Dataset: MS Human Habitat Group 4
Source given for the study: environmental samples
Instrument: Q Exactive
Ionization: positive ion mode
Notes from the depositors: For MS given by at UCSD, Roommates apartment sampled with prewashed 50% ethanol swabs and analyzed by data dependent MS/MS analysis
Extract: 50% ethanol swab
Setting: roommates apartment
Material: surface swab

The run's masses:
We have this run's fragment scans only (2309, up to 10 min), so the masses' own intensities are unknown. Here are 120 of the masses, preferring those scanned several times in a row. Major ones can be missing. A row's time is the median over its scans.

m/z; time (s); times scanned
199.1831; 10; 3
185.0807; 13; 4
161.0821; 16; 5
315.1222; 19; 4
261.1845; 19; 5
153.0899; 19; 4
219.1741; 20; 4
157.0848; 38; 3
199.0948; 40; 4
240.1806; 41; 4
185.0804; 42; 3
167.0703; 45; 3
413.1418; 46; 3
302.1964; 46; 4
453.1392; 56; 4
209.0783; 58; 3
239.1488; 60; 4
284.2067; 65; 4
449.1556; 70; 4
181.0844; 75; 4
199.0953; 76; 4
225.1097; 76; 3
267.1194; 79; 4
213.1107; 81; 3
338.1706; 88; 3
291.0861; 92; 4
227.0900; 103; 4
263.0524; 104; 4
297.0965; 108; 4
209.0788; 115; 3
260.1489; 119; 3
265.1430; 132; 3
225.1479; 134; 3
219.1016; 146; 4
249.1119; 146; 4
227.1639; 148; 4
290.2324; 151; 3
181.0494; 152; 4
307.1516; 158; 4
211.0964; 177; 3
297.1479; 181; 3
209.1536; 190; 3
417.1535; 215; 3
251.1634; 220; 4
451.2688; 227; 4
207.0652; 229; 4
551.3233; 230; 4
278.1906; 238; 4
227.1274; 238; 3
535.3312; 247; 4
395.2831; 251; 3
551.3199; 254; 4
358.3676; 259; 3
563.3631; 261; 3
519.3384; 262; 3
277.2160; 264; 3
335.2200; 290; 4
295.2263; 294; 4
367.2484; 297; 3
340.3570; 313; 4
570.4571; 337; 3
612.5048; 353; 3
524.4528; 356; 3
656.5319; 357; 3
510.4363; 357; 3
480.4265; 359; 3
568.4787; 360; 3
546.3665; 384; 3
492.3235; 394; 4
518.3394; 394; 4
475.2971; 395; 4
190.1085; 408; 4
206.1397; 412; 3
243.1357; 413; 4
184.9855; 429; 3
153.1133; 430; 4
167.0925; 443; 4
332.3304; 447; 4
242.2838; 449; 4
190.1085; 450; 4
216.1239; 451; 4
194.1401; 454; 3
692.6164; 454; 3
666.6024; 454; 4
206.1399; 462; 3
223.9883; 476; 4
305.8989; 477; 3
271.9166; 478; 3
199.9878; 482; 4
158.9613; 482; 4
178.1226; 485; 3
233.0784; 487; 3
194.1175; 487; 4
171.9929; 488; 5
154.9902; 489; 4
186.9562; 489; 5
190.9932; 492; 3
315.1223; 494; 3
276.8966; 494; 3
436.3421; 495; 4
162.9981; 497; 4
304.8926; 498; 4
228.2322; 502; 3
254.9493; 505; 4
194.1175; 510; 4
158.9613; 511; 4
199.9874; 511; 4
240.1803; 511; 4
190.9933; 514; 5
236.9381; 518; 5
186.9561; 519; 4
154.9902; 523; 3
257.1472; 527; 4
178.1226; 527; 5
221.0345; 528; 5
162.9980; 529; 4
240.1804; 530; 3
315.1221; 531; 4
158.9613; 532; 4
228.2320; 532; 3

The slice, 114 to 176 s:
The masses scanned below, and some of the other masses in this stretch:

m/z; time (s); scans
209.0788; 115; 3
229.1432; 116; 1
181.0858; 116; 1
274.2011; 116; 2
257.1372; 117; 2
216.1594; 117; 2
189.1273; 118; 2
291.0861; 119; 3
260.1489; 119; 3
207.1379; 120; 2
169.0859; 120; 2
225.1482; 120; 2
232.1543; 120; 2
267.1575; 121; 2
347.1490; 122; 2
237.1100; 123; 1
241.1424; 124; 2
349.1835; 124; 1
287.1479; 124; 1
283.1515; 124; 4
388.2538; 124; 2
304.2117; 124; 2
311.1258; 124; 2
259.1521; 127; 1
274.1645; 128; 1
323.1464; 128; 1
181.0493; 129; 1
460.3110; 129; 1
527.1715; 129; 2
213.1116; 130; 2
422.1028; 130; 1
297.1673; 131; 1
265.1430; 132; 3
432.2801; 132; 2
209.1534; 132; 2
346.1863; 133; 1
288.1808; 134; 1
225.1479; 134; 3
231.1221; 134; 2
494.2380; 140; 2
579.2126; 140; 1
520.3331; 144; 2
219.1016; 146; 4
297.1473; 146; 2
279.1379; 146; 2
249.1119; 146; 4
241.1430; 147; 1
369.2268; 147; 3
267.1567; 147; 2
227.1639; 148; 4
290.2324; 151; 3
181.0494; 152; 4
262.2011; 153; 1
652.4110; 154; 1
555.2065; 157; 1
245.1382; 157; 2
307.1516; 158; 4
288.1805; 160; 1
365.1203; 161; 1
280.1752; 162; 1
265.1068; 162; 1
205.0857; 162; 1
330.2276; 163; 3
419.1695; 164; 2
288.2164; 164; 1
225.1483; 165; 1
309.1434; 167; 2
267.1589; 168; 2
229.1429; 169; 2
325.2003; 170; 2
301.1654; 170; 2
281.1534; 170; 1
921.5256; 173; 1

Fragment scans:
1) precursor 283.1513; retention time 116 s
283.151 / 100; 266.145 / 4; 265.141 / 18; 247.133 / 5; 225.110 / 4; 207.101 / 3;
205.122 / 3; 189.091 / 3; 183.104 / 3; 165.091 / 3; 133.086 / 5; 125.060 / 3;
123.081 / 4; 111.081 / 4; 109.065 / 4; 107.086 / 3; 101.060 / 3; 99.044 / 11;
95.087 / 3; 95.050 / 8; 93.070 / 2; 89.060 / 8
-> C13H24NaO5+; most likely C13H24O5 as [M+Na]+. No structure assigned. This scan alone may not settle the call. Estimated probability 0.76.
Peak formulas, by exact mass: 89.060 C4H9O2+; 93.070 C7H9+; 95.050 C6H7O+; 99.044 C5H7O2+; 101.060 C5H9O2+; 107.086 C8H11+; 109.065 C7H9O+; 111.081 C7H11O+; 125.060 C7H9O2+; 133.086 C6H13O3+; 165.091 C10H13O2+; 205.122 C13H17O2+; 225.110 C10H18NaO4+; 265.141 C13H22NaO4+; 283.151 C13H24NaO5+ (precursor)

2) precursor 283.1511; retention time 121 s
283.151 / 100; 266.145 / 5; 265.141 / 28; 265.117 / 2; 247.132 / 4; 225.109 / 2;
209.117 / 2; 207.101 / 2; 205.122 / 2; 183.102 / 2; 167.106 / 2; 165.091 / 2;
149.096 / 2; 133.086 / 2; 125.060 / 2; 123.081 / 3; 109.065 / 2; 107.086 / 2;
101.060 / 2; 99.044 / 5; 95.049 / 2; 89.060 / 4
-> C13H24NaO5+; most likely C13H24O5 as [M+Na]+. No structure assigned. Estimated probability 0.82.
Peak formulas, by exact mass: 89.060 C4H9O2+; 95.049 C6H7O+; 99.044 C5H7O2+; 101.060 C5H9O2+; 107.086 C8H11+; 109.065 C7H9O+; 125.060 C7H9O2+; 133.086 C6H13O3+; 149.096 C10H13O+; 165.091 C10H13O2+; 167.106 C10H15O2+; 183.102 C10H15O3+; 205.122 C13H17O2+; 209.117 C12H17O3+; 225.109 C10H18NaO4+; 265.141 C13H22NaO4+; 283.151 C13H24NaO5+ (precursor)

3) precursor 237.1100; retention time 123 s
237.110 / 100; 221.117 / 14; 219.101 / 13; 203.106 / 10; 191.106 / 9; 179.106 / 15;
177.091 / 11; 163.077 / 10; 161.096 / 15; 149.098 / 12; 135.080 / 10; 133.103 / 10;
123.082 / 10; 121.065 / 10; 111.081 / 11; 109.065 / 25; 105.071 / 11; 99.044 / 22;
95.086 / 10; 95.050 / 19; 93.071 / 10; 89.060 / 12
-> C11H18NaO4+; most likely C11H18O4 as [M+Na]+. No structure assigned. This scan alone may not settle the call. Estimated probability 0.72.
Peak formulas, by exact mass: 89.060 C4H9O2+; 95.050 C6H7O+; 95.086 C7H11+; 99.044 C5H7O2+; 109.065 C7H9O+; 111.081 C7H11O+; 121.065 C8H9O+; 135.080 C9H11O+; 161.096 C11H13O+; 177.091 C11H13O2+; 179.106 C11H15O2+; 237.110 C11H18NaO4+ (precursor)

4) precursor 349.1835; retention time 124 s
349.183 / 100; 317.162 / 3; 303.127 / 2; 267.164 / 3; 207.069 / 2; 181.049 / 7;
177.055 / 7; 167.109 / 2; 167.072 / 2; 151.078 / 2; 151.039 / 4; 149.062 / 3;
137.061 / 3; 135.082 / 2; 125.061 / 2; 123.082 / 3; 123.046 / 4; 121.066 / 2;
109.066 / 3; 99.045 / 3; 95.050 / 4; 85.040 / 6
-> Tentative composition C14H30NaO8+. This ion alone may not settle the call.

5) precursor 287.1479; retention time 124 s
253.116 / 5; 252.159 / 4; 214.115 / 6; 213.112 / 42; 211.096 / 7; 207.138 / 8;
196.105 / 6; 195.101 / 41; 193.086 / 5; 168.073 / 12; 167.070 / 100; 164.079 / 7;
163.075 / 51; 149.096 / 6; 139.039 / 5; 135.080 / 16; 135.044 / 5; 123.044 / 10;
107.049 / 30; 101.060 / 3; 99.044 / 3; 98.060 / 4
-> C14H23O6+; most likely C14H22O6 as [M+H]+. No structure assigned. Estimated probability 0.88.
Possible structures for C14H22O6 [M+H]+ (probability): COc1cc(CCCO)cc(OC)c1OC(CO)CO (0.14); something else (0.86)
Peak formulas, by exact mass: 107.049 C7H7O+; 123.044 C7H7O2+; 135.044 C8H7O2+; 135.080 C9H11O+; 139.039 C7H7O3+; 149.096 C10H13O+; 167.070 C9H11O3+; 193.086 C11H13O3+; 195.101 C11H15O3+; 207.138 C13H19O2+; 211.096 C11H15O4+; 213.112 C11H17O4+

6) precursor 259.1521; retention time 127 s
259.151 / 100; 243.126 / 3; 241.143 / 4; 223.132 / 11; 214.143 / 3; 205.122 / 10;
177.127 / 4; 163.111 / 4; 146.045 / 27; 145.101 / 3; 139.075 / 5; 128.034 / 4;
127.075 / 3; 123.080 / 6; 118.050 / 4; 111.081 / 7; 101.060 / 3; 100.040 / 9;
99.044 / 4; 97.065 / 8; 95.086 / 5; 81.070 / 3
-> Composition C11H24NaO5+; not identified further. This ion alone may not settle the call.

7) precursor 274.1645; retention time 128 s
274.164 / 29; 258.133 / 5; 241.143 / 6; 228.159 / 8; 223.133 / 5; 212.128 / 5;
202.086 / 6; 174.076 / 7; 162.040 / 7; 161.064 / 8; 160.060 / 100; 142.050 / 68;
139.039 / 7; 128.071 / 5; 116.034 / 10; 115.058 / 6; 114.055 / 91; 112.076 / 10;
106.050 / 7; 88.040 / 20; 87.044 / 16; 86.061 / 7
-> C13H24NO5+; most likely C13H23NO5 as [M+H]+. No structure assigned. Estimated probability 0.95. Likely class: Carboxylic acids and derivatives.
Possible structures for C13H23NO5 [M+H]+ (probability): CCCCCC(=O)CC(NCCCC(=O)O)C(=O)O (in silico) (0.21); something else (0.79)
Peak formulas, by exact mass: 86.061 C4H8NO+; 87.044 C4H7O2+; 88.040 C3H6NO2+; 106.050 C3H8NO3+; 112.076 C6H10NO+; 114.055 C5H8NO2+; 116.034 C4H6NO3+; 128.071 C6H10NO2+; 139.039 C7H7O3+; 142.050 C6H8NO3+; 160.060 C6H10NO4+; 162.040 C5H8NO5+; 174.076 C7H12NO4+; 212.128 C11H18NO3+; 228.159 C12H22NO3+; 258.133 C12H20NO5+; 274.164 C13H24NO5+ (precursor)

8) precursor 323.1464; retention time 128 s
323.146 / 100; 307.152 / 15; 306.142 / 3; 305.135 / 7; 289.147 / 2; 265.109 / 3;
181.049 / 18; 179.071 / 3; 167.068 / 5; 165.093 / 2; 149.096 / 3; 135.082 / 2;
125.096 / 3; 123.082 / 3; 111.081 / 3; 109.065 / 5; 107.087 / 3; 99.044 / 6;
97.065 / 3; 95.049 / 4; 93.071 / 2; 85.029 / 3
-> Neutral losses: H2O to 305.135. Low-mass fragments fit 111.081 C7H11O+, 109.065 C7H9O+, 99.044 C5H7O2+, 97.065 C6H9O+, 95.049 C6H7O+, 85.029 C4H5O2+. Formula candidates: C15H24NaO6+, score 0.29.

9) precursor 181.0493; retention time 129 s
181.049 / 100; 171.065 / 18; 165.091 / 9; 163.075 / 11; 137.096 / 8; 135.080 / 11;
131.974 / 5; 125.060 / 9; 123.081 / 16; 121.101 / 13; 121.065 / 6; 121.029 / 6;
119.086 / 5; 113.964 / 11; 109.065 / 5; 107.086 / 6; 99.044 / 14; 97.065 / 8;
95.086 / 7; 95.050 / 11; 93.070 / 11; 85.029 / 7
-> Composition C9H9O4+; not identified further.

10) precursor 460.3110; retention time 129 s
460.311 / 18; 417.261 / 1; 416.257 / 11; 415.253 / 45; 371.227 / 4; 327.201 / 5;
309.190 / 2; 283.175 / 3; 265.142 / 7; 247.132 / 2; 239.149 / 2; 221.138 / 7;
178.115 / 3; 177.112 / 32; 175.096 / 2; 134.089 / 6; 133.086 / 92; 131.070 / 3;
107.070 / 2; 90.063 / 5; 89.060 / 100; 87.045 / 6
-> [M+NH4]+ of C20H42O10; best candidate, uncertain: PEG-10EO, CCOCCOCCOCCOCCOCCOCCOCCOCCOCCO. Estimated probability 0.55. Likely class: Organooxygen compounds.
Possible structures for C20H42O10 [M+NH4]+ (probability): PEG-10EO, CCOCCOCCOCCOCCOCCOCCOCCOCCOCCO (0.55); something else (0.45)
Peak formulas, by exact mass: 87.045 C4H7O2+; 89.060 C4H9O2+; 133.086 C6H13O3+; 177.112 C8H17O4+; 221.138 C10H21O5+; 327.201 C14H31O8+; 371.227 C16H35O9+; 415.253 C18H39O10+; 460.311 C20H46NO10+ (precursor)

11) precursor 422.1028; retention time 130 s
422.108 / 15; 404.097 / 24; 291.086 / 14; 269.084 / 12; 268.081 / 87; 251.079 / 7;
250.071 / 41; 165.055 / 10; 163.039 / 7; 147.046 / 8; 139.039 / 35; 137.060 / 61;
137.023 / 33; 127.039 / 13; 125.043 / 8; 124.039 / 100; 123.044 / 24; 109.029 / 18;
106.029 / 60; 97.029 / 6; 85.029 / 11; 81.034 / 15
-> Low-mass fragments fit 139.039 C7H7O3+, 127.039 C6H7O3+, 124.039 C6H6NO2+, 123.044 C7H7O2+, 109.029 C6H5O2+, 97.029 C5H5O2+, 85.029 C4H5O2+, 81.034 C5H5O+. Formula candidates: C23H17FNO6+, score 0.42.

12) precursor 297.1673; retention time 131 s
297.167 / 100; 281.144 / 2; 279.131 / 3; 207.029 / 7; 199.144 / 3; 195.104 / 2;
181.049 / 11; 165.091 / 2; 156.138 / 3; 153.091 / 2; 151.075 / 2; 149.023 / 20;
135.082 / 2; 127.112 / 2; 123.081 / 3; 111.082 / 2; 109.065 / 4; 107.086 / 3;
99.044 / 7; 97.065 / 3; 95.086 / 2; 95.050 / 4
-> Tentative composition C14H26NaO5+.

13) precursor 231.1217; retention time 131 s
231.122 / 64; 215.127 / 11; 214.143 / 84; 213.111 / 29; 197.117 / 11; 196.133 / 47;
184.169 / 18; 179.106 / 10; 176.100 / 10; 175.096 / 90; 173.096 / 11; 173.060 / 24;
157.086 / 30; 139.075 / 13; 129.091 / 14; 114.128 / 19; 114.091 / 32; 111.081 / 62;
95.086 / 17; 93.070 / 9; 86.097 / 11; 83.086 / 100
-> Neutral losses: H2O to 213.111. Low-mass fragments fit 129.091 C7H13O2+, 114.091 C6H12NO+, 111.081 C7H11O+, 95.086 C7H11+, 93.070 C7H9+, 86.097 C5H12N+, 83.086 C6H11+.

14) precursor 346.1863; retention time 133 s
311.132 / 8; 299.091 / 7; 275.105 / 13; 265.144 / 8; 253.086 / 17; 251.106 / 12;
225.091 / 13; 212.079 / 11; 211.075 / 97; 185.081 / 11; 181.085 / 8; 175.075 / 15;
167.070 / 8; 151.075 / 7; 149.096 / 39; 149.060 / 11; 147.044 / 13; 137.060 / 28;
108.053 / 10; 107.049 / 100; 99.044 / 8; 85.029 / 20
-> C16H28NO7+; most likely C16H24O7 as [M+NH4]+. No structure assigned. Estimated probability 0.96.
Possible structures for C16H24O7 [M+NH4]+ (probability): Rhododendrin, CC(CCc1ccc(O)cc1)OC1OC(CO)C(O)C(O)C1O (0.46); CC(O)CCc1ccc(OC2OC(CO)C(O)C(O)C2O)cc1 (0.17); something else (0.37)
Peak formulas, by exact mass: 85.029 C4H5O2+; 99.044 C5H7O2+; 107.049 C7H7O+; 137.060 C8H9O2+; 147.044 C9H7O2+; 149.060 C9H9O2+; 149.096 C10H13O+; 151.075 C9H11O2+; 167.070 C9H11O3+; 175.075 C11H11O2+; 181.085 C10H13O3+; 185.081 C9H13O4+; 265.144 C15H21O4+

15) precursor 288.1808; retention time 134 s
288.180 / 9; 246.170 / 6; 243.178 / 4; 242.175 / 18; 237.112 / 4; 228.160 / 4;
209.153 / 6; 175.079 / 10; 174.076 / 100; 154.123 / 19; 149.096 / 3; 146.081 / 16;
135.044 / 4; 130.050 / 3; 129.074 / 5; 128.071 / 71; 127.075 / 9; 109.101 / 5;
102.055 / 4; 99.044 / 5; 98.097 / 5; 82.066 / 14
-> C14H26NO5+; most likely C14H25NO5 as [M+H]+. No structure assigned. Estimated probability 0.83. Likely class: Carboxylic acids and derivatives.
Peak formulas, by exact mass: 82.066 C5H8N+; 98.097 C6H12N+; 99.044 C5H7O2+; 109.101 C8H13+; 127.075 C7H11O2+; 128.071 C6H10NO2+; 146.081 C6H12NO3+; 154.123 C9H16NO+; 174.076 C7H12NO4+; 209.153 C13H21O2+; 242.175 C13H24NO3+; 246.170 C12H24NO4+; 288.180 C14H26NO5+ (precursor)

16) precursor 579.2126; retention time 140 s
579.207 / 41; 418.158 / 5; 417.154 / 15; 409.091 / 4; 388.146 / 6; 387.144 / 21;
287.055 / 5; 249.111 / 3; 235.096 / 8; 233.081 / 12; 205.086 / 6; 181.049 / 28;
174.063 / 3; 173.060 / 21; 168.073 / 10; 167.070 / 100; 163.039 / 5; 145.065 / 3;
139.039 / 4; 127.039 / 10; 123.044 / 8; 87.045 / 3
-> Best formula C32H32F2N2O4S as [M+H]+; not identified further.
Peak formulas, by exact mass: 123.044 C7H7O2+; 173.060 C11H9O2+; 409.091 C23H18FO4S+; 579.207 C32H33F2N2O4S+ (precursor)

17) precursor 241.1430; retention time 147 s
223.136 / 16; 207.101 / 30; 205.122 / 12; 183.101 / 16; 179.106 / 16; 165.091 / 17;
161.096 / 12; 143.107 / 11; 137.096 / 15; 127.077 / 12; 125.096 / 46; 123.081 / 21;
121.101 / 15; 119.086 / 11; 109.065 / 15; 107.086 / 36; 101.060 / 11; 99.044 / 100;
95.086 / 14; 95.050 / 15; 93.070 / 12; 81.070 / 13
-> C13H21O4+; most likely C13H20O4 as [M+H]+. No structure assigned. Estimated probability 0.82.
Peak formulas, by exact mass: 81.070 C6H9+; 93.070 C7H9+; 95.050 C6H7O+; 95.086 C7H11+; 99.044 C5H7O2+; 101.060 C5H9O2+; 107.086 C8H11+; 109.065 C7H9O+; 119.086 C9H11+; 121.101 C9H13+; 137.096 C9H13O+; 143.107 C8H15O2+; 161.096 C11H13O+; 165.091 C10H13O2+; 179.106 C11H15O2+; 183.101 C10H15O3+; 205.122 C13H17O2+; 207.101 C12H15O3+

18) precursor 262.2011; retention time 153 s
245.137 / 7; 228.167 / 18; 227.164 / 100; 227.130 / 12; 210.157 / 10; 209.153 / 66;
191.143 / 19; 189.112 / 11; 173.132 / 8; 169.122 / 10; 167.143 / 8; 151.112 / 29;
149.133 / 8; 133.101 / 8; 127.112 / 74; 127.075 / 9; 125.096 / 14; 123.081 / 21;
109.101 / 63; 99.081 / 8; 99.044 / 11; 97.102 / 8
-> C13H28NO4+; most likely C13H24O4 as [M+NH4]+. No structure assigned. Estimated probability 0.98.
Possible structures for C13H24O4 [M+NH4]+ (probability): CC(=O)CCC(O)C1(C)CCC(C(C)(C)O)O1 (0.11); something else (0.89)
Peak formulas, by exact mass: 97.102 C7H13+; 99.044 C5H7O2+; 99.081 C6H11O+; 109.101 C8H13+; 127.075 C7H11O2+; 127.112 C8H15O+; 133.101 C10H13+; 149.133 C11H17+; 151.112 C10H15O+; 167.143 C11H19O+; 169.122 C10H17O2+; 173.132 C13H17+; 189.112 C9H17O4+; 191.143 C13H19O+; 209.153 C13H21O2+; 227.164 C13H23O3+

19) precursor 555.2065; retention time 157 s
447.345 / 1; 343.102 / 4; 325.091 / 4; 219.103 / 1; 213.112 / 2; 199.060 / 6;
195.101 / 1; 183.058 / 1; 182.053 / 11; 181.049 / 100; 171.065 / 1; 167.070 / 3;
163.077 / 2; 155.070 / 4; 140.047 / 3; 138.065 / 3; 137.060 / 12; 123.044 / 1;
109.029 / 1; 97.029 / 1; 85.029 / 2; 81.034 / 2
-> C26H35O13+; most likely C26H34O13 as [M+H]+. No structure assigned. Estimated probability 0.99. Likely class: Tannins.
Possible structures for C26H34O13 [M+H]+ (probability): COc1cc(C(=O)OCC2OC(Oc3c(OC)cc(CCCO)cc3OC)C(O)C(O)C2O)cc(OC)c1O (in silico) (0.12); something else (0.88)
Peak formulas, by exact mass: 137.060 C8H9O2+; 155.070 C8H11O3+; 181.049 C9H9O4+; 199.060 C9H11O5+; 325.091 C15H17O8+

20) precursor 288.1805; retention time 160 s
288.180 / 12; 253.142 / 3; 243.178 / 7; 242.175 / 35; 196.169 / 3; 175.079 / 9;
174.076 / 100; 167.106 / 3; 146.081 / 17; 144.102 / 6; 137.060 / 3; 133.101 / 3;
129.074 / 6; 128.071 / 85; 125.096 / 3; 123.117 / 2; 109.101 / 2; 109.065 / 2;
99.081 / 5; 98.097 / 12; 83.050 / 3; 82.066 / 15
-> C14H26NO5+; most likely C14H25NO5 as [M+H]+. No structure assigned. Estimated probability 0.95. Likely class: Carboxylic acids and derivatives.
Peak formulas, by exact mass: 82.066 C5H8N+; 98.097 C6H12N+; 99.081 C6H11O+; 128.071 C6H10NO2+; 144.102 C7H14NO2+; 146.081 C6H12NO3+; 174.076 C7H12NO4+; 242.175 C13H24NO3+; 288.180 C14H26NO5+ (precursor)

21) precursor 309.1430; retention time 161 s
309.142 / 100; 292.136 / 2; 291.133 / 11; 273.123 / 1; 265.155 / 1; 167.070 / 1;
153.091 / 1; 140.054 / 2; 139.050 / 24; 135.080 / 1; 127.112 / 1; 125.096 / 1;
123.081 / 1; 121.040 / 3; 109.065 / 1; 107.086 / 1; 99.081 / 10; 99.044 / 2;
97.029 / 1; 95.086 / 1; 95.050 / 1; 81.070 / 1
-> Neutral losses: H2O to 291.133. Formula candidates: C15H21N2O5+, score 0.83. The first would be C15H20N2O5 as [M+H]+. Assuming C15H21N2O5+: fragment formulas: 291.133 C15H19N2O4+, 273.123 C15H17N2O3+, 265.155 C14H21N2O3+, 167.070 C9H11O3+, 153.091 C9H13O2+, 139.050 C6H7N2O2+, 127.112 C8H15O+, 121.040 C6H5N2O+, 109.065 C7H9O+, 107.086 C8H11+, 99.081 C6H11O+, 99.044 C5H7O2+, 97.029 C5H5O2+, 95.050 C6H7O+, 81.070 C6H9+.

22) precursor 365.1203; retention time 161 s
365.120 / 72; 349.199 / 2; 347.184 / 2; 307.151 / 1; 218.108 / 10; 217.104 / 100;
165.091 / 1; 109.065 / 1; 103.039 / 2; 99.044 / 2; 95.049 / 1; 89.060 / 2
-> [M+Na]+ of C16H22O8; best candidate, uncertain: O=C(O)c1ccccc1C(=O)OCCOCCOCCOCCO. Estimated probability 0.57. Likely class: Benzene and substituted derivatives.
Possible structures for C16H22O8 [M+Na]+ (probability): O=C(O)c1ccccc1C(=O)OCCOCCOCCOCCO (0.57); something else (0.43)
Peak formulas, by exact mass: 217.104 C8H18NaO5+; 365.120 C16H22NaO8+ (precursor)

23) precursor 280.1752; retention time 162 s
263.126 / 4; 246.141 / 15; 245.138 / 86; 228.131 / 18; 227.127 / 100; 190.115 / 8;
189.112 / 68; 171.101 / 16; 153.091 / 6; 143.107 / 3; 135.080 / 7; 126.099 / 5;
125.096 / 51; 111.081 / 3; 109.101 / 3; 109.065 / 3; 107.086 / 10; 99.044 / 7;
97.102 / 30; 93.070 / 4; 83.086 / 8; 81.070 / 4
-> C12H26NO6+; most likely C12H22O6 as [M+NH4]+. No structure assigned. Estimated probability 0.99.
Peak formulas, by exact mass: 81.070 C6H9+; 83.086 C6H11+; 97.102 C7H13+; 99.044 C5H7O2+; 107.086 C8H11+; 135.080 C9H11O+; 153.091 C9H13O2+; 171.101 C9H15O3+; 189.112 C9H17O4+; 227.127 C12H19O4+; 245.138 C12H21O5+

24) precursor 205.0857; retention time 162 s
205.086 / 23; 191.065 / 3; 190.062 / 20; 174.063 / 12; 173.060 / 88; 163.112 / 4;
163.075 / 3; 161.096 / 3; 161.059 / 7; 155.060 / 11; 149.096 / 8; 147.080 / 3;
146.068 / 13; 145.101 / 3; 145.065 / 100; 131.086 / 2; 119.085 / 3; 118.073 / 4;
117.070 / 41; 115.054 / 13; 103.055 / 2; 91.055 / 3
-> Composition C12H13O3+; not identified further. Estimated probability 1.00.
Peak formulas, by exact mass: 115.054 C9H7+; 117.070 C9H9+; 145.065 C10H9O+; 149.096 C10H13O+; 161.059 C10H9O2+; 173.060 C11H9O2+; 190.062 C11H10O3+•; 205.086 C12H13O3+ (precursor)

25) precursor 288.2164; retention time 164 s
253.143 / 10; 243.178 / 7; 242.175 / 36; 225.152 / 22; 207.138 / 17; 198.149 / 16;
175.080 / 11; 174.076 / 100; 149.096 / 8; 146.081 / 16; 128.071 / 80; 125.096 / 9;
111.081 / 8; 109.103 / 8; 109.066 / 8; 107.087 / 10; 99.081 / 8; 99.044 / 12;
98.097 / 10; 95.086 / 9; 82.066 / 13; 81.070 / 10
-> Composition C15H30NO4+; not identified further. Estimated probability 0.95.
Peak formulas, by exact mass: 81.070 C6H9+; 95.086 C7H11+; 99.044 C5H7O2+; 99.081 C6H11O+; 111.081 C7H11O+; 149.096 C10H13O+; 174.076 C7H12NO4+; 198.149 C11H20NO2+; 207.138 C13H19O2+; 242.175 C13H24NO3+

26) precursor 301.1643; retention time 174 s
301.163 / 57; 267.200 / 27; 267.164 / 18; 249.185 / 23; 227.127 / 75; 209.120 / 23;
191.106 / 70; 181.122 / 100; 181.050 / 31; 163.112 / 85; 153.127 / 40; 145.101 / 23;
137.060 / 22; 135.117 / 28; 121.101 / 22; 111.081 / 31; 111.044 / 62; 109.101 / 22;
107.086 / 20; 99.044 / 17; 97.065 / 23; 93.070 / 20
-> Tentative composition C15H25O6+. Estimated probability 0.88.
Peak formulas, by exact mass: 93.070 C7H9+; 97.065 C6H9O+; 99.044 C5H7O2+; 107.086 C8H11+; 109.101 C8H13+; 111.044 C6H7O2+; 111.081 C7H11O+; 121.101 C9H13+; 135.117 C10H15+; 137.060 C8H9O2+; 145.101 C11H13+; 153.127 C10H17O+; 163.112 C11H15O+; 181.122 C11H17O2+; 191.106 C12H15O2+; 227.127 C12H19O4+; 301.163 C15H25O6+ (precursor)

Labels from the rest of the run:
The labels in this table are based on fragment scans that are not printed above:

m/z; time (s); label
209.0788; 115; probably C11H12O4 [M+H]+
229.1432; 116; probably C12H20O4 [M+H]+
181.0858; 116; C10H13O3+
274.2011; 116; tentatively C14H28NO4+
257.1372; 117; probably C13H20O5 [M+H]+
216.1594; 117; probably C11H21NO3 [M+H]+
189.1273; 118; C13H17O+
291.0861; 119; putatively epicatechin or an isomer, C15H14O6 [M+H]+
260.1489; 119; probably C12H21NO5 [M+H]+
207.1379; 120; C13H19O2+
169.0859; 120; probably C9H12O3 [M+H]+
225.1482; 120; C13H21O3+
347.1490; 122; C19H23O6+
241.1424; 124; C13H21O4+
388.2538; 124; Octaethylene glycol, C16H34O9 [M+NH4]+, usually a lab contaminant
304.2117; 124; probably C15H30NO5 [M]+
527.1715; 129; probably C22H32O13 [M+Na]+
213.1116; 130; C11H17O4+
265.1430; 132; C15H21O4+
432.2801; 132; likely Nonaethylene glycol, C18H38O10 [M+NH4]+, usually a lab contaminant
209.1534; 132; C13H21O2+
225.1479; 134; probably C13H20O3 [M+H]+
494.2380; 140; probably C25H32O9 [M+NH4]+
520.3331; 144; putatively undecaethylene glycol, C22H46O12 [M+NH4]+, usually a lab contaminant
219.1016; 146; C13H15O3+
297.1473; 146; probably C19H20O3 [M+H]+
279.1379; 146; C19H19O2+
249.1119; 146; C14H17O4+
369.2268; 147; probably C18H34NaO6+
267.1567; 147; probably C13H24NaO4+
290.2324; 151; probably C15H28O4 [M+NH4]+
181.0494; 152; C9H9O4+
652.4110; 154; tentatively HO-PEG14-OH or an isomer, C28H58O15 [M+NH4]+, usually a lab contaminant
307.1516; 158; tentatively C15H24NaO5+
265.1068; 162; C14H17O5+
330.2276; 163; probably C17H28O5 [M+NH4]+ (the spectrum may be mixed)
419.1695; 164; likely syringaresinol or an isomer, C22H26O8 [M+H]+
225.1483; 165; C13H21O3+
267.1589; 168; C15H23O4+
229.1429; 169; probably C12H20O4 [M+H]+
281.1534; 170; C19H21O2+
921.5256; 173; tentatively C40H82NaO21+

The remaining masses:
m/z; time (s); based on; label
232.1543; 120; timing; probably [M+NH4]+ of the molecule that gives 237.1100 (C11H18O4)
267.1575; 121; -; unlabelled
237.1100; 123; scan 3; probably C11H18O4 [M+Na]+
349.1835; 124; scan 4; tentatively C14H30NaO8+
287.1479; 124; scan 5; probably C14H22O6 [M+H]+
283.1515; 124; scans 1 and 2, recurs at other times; probably C13H24O5 [M+Na]+ (perhaps background, or a peak's tail)
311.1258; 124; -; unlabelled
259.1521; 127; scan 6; probably C11H24NaO5+
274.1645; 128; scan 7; probably C13H23NO5 [M+H]+
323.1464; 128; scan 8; unlabelled
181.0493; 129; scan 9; probably C9H9O4+
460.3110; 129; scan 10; tentatively PEG-10EO, C20H42O10 [M+NH4]+, usually a lab contaminant
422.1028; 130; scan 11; unlabelled
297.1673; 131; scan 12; tentatively C14H26NaO5+
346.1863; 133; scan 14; probably C16H24O7 [M+NH4]+
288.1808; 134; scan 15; probably C14H25NO5 [M+H]+
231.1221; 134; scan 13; unlabelled
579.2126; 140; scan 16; probably C32H32F2N2O4S [M+H]+
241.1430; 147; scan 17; probably C13H20O4 [M+H]+
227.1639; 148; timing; probably [M+H-H2O]+ of the molecule that gives 262.2011 (C13H24O4)
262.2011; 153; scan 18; probably C13H24O4 [M+NH4]+
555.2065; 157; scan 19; probably C26H34O13 [M+H]+
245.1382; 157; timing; probably [M+H-H2O]+ of the molecule that gives 280.1752 (C12H22O6)
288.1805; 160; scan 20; probably C14H25NO5 [M+H]+
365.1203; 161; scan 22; tentatively O=C(O)c1ccccc1C(=O)OCCOCCOCCOCCO, C16H22O8 [M+Na]+, usually a lab contaminant
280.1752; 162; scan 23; probably C12H22O6 [M+NH4]+
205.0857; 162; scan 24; C12H13O3+
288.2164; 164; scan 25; C15H30NO4+
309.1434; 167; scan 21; unlabelled
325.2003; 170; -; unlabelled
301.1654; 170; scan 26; tentatively C15H25O6+

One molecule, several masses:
- At 123 s, 2 masses probably come from one molecule, C11H18O4: 237.1100 [M+Na]+ and 232.1543 [M+NH4]+.
- At 153 s, 2 masses probably come from one molecule, C13H24O4: 262.2011 [M+NH4]+ and 227.1639 [M+H-H2O]+.
- At 162 s, 2 masses probably come from one molecule, C12H22O6: 280.1752 [M+NH4]+ and 245.1382 [M+H-H2O]+.